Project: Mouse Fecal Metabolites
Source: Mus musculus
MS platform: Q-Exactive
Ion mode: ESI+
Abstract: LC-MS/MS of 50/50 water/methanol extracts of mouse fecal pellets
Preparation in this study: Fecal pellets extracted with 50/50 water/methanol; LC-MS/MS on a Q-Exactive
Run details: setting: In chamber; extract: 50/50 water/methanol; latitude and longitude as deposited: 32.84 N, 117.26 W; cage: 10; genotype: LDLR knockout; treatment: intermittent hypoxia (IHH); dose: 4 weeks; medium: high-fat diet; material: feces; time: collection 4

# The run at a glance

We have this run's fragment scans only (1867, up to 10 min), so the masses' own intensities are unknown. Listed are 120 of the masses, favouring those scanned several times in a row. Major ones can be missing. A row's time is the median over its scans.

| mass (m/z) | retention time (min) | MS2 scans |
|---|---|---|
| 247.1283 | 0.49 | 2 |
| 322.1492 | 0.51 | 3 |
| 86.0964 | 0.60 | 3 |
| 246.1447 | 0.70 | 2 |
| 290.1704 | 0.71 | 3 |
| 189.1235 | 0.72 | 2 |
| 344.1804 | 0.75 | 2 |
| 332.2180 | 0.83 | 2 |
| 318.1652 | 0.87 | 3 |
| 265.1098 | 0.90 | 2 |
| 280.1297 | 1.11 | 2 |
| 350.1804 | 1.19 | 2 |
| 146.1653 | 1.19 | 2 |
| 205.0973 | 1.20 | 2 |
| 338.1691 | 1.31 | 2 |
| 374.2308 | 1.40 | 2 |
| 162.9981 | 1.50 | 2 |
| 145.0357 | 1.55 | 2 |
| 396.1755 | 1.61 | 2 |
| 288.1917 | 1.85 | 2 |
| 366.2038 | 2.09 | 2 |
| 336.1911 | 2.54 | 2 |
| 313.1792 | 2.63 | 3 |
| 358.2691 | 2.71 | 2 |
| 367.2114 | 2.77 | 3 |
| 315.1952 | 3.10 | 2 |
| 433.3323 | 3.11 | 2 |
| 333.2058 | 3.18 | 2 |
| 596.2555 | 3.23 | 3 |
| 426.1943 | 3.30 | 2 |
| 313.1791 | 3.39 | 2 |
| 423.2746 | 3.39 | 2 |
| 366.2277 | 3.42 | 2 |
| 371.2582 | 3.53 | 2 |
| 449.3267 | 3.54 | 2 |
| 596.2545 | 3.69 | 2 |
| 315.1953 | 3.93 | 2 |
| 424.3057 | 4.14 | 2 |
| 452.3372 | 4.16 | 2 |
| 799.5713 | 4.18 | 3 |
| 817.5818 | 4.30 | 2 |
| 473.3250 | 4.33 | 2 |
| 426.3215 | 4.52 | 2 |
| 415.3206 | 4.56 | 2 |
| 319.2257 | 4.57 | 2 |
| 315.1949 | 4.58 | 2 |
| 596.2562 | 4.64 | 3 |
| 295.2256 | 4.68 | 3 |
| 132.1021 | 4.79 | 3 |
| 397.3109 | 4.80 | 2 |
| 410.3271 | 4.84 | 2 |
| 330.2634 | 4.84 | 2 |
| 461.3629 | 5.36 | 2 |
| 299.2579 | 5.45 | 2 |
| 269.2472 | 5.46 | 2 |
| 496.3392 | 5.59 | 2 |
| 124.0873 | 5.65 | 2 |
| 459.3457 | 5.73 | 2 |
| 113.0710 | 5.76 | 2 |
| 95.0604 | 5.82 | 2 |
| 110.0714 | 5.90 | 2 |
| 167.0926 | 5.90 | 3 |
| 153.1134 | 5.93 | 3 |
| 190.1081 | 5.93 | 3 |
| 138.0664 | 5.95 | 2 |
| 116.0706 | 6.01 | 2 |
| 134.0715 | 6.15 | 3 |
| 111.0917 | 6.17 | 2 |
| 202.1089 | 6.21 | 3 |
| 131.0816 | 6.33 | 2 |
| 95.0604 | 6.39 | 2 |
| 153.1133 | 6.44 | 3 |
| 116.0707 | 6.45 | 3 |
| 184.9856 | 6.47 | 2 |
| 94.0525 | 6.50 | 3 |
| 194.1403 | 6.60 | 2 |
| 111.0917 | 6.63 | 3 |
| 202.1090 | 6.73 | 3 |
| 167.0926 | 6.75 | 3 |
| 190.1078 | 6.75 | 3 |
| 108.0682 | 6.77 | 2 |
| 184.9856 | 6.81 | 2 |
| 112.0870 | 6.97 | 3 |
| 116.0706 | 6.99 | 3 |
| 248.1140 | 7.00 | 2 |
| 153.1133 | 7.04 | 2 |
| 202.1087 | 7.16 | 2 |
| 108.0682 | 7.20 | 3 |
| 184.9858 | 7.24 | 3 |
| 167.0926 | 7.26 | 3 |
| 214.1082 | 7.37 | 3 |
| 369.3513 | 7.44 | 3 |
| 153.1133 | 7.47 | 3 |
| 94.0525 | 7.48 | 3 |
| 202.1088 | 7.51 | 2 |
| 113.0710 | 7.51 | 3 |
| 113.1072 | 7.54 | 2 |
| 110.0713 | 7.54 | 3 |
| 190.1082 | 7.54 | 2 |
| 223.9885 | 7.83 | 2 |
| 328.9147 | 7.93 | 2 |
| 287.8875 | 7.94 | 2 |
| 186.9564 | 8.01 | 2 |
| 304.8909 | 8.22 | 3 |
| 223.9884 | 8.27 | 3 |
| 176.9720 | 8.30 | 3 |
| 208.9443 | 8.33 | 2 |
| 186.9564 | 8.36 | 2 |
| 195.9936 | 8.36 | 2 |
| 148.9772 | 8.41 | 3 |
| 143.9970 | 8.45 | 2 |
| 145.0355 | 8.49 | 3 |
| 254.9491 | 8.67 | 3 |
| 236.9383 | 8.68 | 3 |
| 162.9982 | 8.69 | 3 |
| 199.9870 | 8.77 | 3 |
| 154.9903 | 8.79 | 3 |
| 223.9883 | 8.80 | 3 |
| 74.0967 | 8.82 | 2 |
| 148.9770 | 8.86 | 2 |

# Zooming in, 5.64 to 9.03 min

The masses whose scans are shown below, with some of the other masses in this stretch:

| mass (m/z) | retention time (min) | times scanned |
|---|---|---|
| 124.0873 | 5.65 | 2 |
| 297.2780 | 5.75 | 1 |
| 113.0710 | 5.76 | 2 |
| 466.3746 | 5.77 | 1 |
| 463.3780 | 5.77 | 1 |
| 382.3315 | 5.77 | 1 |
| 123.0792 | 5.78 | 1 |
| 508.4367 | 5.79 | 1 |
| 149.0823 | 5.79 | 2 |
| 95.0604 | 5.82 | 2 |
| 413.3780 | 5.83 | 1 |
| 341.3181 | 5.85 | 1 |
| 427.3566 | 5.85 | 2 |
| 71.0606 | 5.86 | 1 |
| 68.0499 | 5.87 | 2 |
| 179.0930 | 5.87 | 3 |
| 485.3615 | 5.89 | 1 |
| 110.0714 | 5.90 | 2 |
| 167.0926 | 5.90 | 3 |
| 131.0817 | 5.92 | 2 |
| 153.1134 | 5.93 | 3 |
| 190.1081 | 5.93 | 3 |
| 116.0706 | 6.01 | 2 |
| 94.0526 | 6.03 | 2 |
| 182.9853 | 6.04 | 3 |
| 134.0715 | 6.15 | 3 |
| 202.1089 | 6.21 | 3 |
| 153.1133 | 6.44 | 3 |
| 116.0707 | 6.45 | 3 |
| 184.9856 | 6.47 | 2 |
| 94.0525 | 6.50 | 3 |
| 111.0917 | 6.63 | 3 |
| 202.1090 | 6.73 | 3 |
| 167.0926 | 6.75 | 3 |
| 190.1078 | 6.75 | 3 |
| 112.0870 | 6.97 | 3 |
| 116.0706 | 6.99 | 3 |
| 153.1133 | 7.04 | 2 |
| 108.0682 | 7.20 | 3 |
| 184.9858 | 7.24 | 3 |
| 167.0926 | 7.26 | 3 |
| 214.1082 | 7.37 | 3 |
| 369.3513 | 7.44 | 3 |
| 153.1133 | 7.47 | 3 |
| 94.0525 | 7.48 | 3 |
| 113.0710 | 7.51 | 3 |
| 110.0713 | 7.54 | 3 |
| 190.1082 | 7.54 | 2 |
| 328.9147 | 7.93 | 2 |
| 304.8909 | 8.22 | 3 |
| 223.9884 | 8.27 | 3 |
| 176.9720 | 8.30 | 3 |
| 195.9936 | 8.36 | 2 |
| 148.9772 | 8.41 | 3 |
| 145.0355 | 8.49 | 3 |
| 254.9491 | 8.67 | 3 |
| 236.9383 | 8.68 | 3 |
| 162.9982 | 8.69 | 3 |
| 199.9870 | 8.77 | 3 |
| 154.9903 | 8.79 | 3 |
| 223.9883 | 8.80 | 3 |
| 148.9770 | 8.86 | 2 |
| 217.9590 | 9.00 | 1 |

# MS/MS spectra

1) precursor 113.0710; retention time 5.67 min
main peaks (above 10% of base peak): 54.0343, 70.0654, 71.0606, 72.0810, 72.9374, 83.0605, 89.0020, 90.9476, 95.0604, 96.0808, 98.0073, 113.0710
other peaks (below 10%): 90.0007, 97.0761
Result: Ion C5H9N2O+, likely [M+H]+ of C5H8N2O; structure open.
Peak assignments:
  54.0343: C3H4N+ (C2H5NO lost)
  70.0654: C4H8N+ (HNCO lost)
  71.0606: C3H7N2+ (C2H2O lost)
  83.0605: C4H7N2+ (CH2O lost)
  95.0604: C5H7N2+ (H2O lost)
  113.0710: C5H9N2O+ (precursor)

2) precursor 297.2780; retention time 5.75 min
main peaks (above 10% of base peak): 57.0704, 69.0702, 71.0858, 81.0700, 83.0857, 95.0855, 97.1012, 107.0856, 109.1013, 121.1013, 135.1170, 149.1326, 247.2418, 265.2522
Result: Tentatively the lipid FA 18:1 methyl ester (C19H36O2, [M+H]+).
Peak assignments:
  57.0704: C4H9+
  69.0702: C5H9+
  71.0858: C5H11+
  81.0700: C6H9+
  83.0857: C6H11+
  95.0855: C7H11+
  97.1012: C7H13+
  107.0856: C8H11+
  109.1013: C8H13+
  121.1013: C9H13+
  135.1170: C10H15+
  149.1326: C11H17+
  247.2418: C18H31+
  265.2522: C18H33O+ (CH4O lost)

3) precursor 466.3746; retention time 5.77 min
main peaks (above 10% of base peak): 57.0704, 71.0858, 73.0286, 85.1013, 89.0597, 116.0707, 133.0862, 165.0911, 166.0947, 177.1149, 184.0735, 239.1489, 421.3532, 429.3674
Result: Ion C24H52NO7+, likely [M+NH4]+ of C24H48O7; structure open. Class: Carboxylic acids and derivatives.
Peak assignments:
  57.0704: C4H9+
  71.0858: C5H11+
  73.0286: C3H5O2+
  85.1013: C6H13+
  165.0911: C10H13O2+
  239.1489: C10H23O6+
  421.3532: C23H49O6+ (CH3NO lost)
Chance of each structure for C24H48O7 [M+NH4]+:
  0.07 CCCCCCCCCCCCCC(=O)OCCOCCOCCOCCOCCO
  0.07 CCCCCCCCCCCCCOCCOCCOCCOCCOCCOC=O (in silico)
  0.04 CCCCCCCCCCCCOCCOCCOCCOCCOCCOC(C)=O
  0.82 none of these

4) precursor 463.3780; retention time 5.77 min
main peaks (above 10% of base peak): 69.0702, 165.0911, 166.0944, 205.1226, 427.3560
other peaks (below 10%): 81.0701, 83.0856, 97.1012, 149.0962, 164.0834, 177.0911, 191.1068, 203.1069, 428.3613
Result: [M+H]+ of C29H50O4; a weak lead is Cc1c(C)c2c(c(C)c1O)CCC(C)(CCCC(C)CCCC(C)(O)CCCC(C)(C)O)O2 or something close to it. Class: Prenol lipids.
Peak assignments:
  69.0702: C5H9+
  81.0701: C6H9+
  83.0856: C6H11+
  97.1012: C7H13+
  149.0962: C10H13O+
  165.0911: C10H13O2+
  177.0911: C11H13O2+
  191.1068: C12H15O2+
  203.1069: C13H15O2+
  205.1226: C13H17O2+
  427.3560: C29H47O2+ (2 H2O lost)
Chance of each structure for C29H50O4 [M+H]+:
  0.15 Cc1c(C)c2c(c(C)c1O)CCC(C)(CCCC(C)CCCC(C)(O)CCCC(C)(C)O)O2
  0.05 Cc1c(C)c2c(c(C)c1O)CCC(C)(CCCC(C)CC(O)CC(C)CCCC(C)(C)O)O2
  0.80 none of these

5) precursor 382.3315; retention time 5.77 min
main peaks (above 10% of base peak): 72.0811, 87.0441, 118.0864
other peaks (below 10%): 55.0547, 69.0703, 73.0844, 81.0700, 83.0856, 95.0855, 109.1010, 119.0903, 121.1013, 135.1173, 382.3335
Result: Tentatively the lipid FA 18:1 amide of valine (C23H43NO3, [M+H]+).
Peak assignments:
  55.0547: C4H7+
  72.0811: C4H10N+
  87.0441: C4H7O2+
  95.0855: C7H11+
  118.0864: C5H12NO2+
  382.3335: C23H44NO3+ (precursor)

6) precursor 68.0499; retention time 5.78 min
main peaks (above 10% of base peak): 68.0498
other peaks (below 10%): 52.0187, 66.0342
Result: Ion C4H6N+, likely [M+H]+ of C4H5N; structure open.

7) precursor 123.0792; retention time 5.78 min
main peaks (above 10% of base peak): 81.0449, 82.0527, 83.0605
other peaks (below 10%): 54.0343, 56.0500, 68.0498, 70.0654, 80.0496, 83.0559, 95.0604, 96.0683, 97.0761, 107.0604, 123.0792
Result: Fragments with one fitting formula: 83.0605 C4H7N2+, 81.0449 C4H5N2+.

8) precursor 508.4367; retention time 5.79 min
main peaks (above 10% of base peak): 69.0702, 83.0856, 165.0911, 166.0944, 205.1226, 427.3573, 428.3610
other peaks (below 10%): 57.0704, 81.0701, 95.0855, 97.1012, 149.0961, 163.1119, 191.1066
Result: Ion C31H58NO4+, likely [M+NH4]+ of C31H54O4; structure open. Class: Prenol lipids.
Peak assignments:
  57.0704: C4H9+
  69.0702: C5H9+
  81.0701: C6H9+
  83.0856: C6H11+
  95.0855: C7H11+
  97.1012: C7H13+
  149.0961: C10H13O+
  163.1119: C11H15O+
  165.0911: C10H13O2+
  191.1066: C12H15O2+
  205.1226: C13H17O2+
  427.3573: C29H47O2+

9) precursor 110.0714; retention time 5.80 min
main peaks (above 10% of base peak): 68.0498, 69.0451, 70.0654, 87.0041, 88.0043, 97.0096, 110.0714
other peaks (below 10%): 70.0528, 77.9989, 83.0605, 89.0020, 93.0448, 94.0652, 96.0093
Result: Ion formula C5H8N3+; adduct and structure open. A better scan would help confirm this.

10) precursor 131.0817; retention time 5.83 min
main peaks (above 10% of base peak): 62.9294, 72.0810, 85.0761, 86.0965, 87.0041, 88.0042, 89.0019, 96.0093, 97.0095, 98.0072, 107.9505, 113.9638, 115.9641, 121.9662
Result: Tentative composition C5H11N2O2+. A better scan would help confirm this. Some main peaks are unassigned, so the spectrum may be mixed.

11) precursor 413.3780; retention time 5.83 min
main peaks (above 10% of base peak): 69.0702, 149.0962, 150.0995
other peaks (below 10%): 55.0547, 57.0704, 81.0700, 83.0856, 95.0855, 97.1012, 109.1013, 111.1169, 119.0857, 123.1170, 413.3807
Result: Ion C29H49O+, likely [M+H]+ of C29H48O; structure open. Class: Prenol lipids.
Peak assignments:
  69.0702: C5H9+
  83.0856: C6H11+
  149.0962: C10H13O+
  413.3807: C29H49O+ (precursor)
Chance of each structure for C29H48O [M+H]+:
  0.10 CC(C)=CCCC(C)CCCC(C)CCCC1(C)CCc2c(C)cc(C)c(C)c2O1 (in silico)
  0.90 none of these

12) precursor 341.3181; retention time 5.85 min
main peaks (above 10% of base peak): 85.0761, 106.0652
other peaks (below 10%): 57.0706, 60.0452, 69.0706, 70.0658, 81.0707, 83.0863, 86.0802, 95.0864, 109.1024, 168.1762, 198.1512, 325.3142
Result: Ion C20H41N2O2+, likely [M+H]+ of C20H40N2O2; structure open.
Peak assignments:
  60.0452: C2H6NO+
  81.0707: C6H9+
  83.0863: C6H11+
  85.0761: C4H9N2+
  95.0864: C7H11+
  106.0652: C7H8N+
Chance of each structure for C20H40N2O2 [M+H]+:
  0.16 CCCCCCCCCCCCCCCC(=O)NCCCC(N)=O (in silico)
  0.84 none of these

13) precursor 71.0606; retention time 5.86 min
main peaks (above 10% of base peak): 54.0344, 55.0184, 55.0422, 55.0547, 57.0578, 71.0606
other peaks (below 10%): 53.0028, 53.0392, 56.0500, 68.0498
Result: Ion C3H7N2+, likely [M+H]+ of C3H6N2; structure open.

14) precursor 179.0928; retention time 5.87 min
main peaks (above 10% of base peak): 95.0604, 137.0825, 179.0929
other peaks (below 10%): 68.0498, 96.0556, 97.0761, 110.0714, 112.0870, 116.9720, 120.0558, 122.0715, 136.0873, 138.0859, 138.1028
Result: Ion C8H11N4O+, likely [M+H]+ of C8H10N4O; structure open.
Peak assignments:
  68.0498: C4H6N+
  95.0604: C5H7N2+ (C3H4N2O lost)
  96.0556: C4H6N3+ (C4H5NO lost)
  110.0714: C5H8N3+ (C3H3NO lost)
  120.0558: C6H6N3+ (C2H5NO lost)
  136.0873: C7H10N3+ (HNCO lost)
  137.0825: C6H9N4+ (C2H2O lost)
  179.0929: C8H11N4O+ (precursor)

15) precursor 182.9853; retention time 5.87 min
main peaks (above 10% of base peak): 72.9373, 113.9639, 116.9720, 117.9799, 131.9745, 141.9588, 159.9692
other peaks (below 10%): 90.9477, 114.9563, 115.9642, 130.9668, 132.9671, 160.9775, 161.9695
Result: Reads as inorganic or metal-containing ion.

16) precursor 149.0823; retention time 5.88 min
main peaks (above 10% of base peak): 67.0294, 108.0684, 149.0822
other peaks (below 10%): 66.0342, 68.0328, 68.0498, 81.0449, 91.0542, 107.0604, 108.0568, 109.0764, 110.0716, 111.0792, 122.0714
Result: Ion C7H9N4+, likely [M+H]+ of C7H8N4; structure open.
Peak assignments:
  67.0294: C3H3N2+ (C4H6N2 lost)
  107.0604: C6H7N2+ (CH2N2 lost)
  108.0684: C6H8N2+•
  109.0764: C6H9N2+ (CN2 lost)
  122.0714: C6H8N3+ (HCN lost)
  149.0822: C7H9N4+ (precursor)
Chance of each structure for C7H8N4 [M+H]+:
  0.22 (2,6-dimethylpyrimidin-4-yl)cyanamide, Cc1cc(NC#N)nc(C)n1
  0.14 (4,6-Dimethylpyrimidin-2-yl)cyanamide, Cc1cc(C)nc(NC#N)n1
  0.10 5,7-dimethyl-[1,2,4]triazolo[1,5-a]pyrimidine, Cc1cc(C)n2ncnc2n1
  0.54 none of these

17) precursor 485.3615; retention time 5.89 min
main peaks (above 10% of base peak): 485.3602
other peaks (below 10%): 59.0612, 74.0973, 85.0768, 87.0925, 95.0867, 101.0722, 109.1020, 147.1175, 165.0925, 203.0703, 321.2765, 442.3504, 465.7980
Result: Tentative composition C31H49O4+. A better scan would help confirm this.

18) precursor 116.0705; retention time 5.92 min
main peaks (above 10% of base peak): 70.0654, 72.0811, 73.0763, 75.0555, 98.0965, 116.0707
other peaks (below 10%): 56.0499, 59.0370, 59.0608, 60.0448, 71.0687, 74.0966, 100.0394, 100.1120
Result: [M+H]+ of C5H9NO2, probably Proline, O=C(O)C1CCCN1. Class: Carboxylic acids and derivatives.
Peak assignments:
  56.0499: C3H6N+ (C2H4O2 lost)
  60.0448: C2H6NO+ (C3H4O lost)
  70.0654: C4H8N+ pyrrolinium (proline/pyrrolidine immonium)
  72.0811: C4H10N+ (CO2 lost)
  100.0394: C4H6NO2+ (CH4 lost)
  116.0707: C5H10NO2+ (precursor)
Chance of each structure for C5H9NO2 [M+H]+:
  0.71 Proline, O=C(O)C1CCCN1
  0.05 2-(prop-1-enylamino)acetic acid, CC=CNCC(=O)O
  0.24 none of these

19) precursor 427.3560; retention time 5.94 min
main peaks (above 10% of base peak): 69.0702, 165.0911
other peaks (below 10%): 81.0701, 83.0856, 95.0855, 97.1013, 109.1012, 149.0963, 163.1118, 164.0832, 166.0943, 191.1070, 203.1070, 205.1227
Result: Appears at about the same time as scan 4, and together they fit one molecule, C29H50O4, as [M+H]+ there and [M+H-2H2O]+ here. So this ion is probably C29H47O2+.
Peak assignments:
  69.0702: C5H9+
  81.0701: C6H9+
  83.0856: C6H11+
  95.0855: C7H11+
  109.1012: C8H13+
  149.0963: C10H13O+
  165.0911: C10H13O2+
  205.1227: C13H17O2+
Chance of each structure for C29H46O2 [M+H]+:
  0.49 CC(C)=CCCC(C)=CCCC(C)CCCC1(C)CCc2c(C)c(O)c(C)c(C)c2O1
  0.51 none of these

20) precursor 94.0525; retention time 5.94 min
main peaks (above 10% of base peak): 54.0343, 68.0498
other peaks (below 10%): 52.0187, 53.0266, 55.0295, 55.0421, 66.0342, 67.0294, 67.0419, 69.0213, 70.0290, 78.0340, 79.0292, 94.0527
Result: Fragments with one fitting formula: 54.0343 C3H4N+, 52.0187 C3H2N+.

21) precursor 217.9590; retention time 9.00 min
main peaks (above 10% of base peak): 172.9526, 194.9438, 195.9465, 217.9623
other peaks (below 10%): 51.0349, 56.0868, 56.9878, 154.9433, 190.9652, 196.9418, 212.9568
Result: Reads as inorganic or metal-containing ion.

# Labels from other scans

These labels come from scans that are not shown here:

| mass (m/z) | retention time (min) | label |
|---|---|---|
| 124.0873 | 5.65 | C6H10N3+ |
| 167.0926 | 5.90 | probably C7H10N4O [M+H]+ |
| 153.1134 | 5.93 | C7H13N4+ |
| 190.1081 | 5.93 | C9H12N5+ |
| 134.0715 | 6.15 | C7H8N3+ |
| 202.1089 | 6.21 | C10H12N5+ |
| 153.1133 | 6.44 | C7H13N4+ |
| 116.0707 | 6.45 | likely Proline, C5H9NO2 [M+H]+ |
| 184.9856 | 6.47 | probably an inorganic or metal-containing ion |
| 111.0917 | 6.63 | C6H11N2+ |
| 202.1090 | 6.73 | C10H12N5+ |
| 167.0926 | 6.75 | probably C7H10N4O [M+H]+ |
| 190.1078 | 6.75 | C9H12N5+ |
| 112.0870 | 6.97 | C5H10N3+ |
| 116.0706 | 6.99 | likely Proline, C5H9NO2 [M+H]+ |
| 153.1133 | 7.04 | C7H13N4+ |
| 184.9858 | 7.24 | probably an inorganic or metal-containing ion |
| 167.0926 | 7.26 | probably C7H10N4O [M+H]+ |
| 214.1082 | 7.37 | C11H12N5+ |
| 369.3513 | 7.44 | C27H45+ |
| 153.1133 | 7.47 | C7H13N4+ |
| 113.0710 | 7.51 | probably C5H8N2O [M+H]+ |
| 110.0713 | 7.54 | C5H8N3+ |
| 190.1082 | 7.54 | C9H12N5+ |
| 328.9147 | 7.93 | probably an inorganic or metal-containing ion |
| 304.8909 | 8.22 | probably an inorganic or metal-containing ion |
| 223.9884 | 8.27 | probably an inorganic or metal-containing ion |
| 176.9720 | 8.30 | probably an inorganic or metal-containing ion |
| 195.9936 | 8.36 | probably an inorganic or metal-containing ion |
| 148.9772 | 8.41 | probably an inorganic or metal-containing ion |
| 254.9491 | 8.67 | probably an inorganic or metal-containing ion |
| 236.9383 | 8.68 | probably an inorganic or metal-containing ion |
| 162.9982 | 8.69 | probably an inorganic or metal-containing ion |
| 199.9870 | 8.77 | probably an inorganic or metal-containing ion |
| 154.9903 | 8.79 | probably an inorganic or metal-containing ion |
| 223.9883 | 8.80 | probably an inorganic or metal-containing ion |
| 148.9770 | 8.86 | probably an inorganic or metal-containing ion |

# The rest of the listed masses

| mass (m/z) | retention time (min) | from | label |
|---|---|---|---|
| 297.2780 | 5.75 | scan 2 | tentatively FA 18:1 methyl ester, C19H36O2 [M+H]+ |
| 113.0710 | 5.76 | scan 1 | probably C5H8N2O [M+H]+ |
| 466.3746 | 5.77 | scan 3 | probably C24H48O7 [M+NH4]+ |
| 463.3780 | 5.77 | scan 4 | tentatively Cc1c(C)c2c(c(C)c1O)CCC(C)(CCCC(C)CCCC(C)(O)CCCC(C)(C)O)O2 or an isomer, C29H50O4 [M+H]+ |
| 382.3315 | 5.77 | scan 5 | tentatively FA 18:1 amide of valine, C23H43NO3 [M+H]+ |
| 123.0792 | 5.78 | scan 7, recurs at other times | unassigned (perhaps background, or a peak's tail) |
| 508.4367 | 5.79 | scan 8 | probably C31H54O4 [M+NH4]+ |
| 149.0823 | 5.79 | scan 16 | probably C7H8N4 [M+H]+ |
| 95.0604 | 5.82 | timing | probably [M+H-H2O]+ of the molecule that gives 113.0710 (C5H8N2O) |
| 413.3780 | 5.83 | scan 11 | probably C29H48O [M+H]+ |
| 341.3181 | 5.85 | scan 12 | probably C20H40N2O2 [M+H]+ |
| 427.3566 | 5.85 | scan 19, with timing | probably [M+H-2H2O]+ of the molecule that gives 463.3780 (C29H50O4) |
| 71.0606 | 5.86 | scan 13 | probably C3H6N2 [M+H]+ |
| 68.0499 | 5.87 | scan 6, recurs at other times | probably C4H5N [M+H]+ (perhaps background, or a peak's tail) |
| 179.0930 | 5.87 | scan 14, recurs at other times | probably C8H10N4O [M+H]+ (perhaps background, or a peak's tail) |
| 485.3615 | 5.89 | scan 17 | tentatively C31H49O4+ |
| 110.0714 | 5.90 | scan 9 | probably C5H8N3+ |
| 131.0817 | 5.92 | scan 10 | tentatively C5H11N2O2+ (the spectrum may be mixed) |
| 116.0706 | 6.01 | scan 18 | likely Proline, C5H9NO2 [M+H]+ |
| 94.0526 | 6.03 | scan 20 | unassigned |
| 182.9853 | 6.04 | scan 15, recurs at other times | probably an inorganic or metal-containing ion (perhaps background, or a peak's tail) |
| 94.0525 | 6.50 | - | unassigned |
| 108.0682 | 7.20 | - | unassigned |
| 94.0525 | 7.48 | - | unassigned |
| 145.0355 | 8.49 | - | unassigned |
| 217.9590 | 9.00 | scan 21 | probably an inorganic or metal-containing ion |

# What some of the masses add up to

- At 5.76 min, 2 masses probably come from one molecule, C5H8N2O: 113.0710 [M+H]+ and 95.0604 [M+H-H2O]+.
- At 5.77 min, 2 masses probably come from one molecule, tentatively Cc1c(C)c2c(c(C)c1O)CCC(C)(CCCC(C)CCCC(C)(O)CCCC(C)(C)O)O2 or an isomer (C29H50O4): 463.3780 [M+H]+ and 427.3566 [M+H-2H2O]+.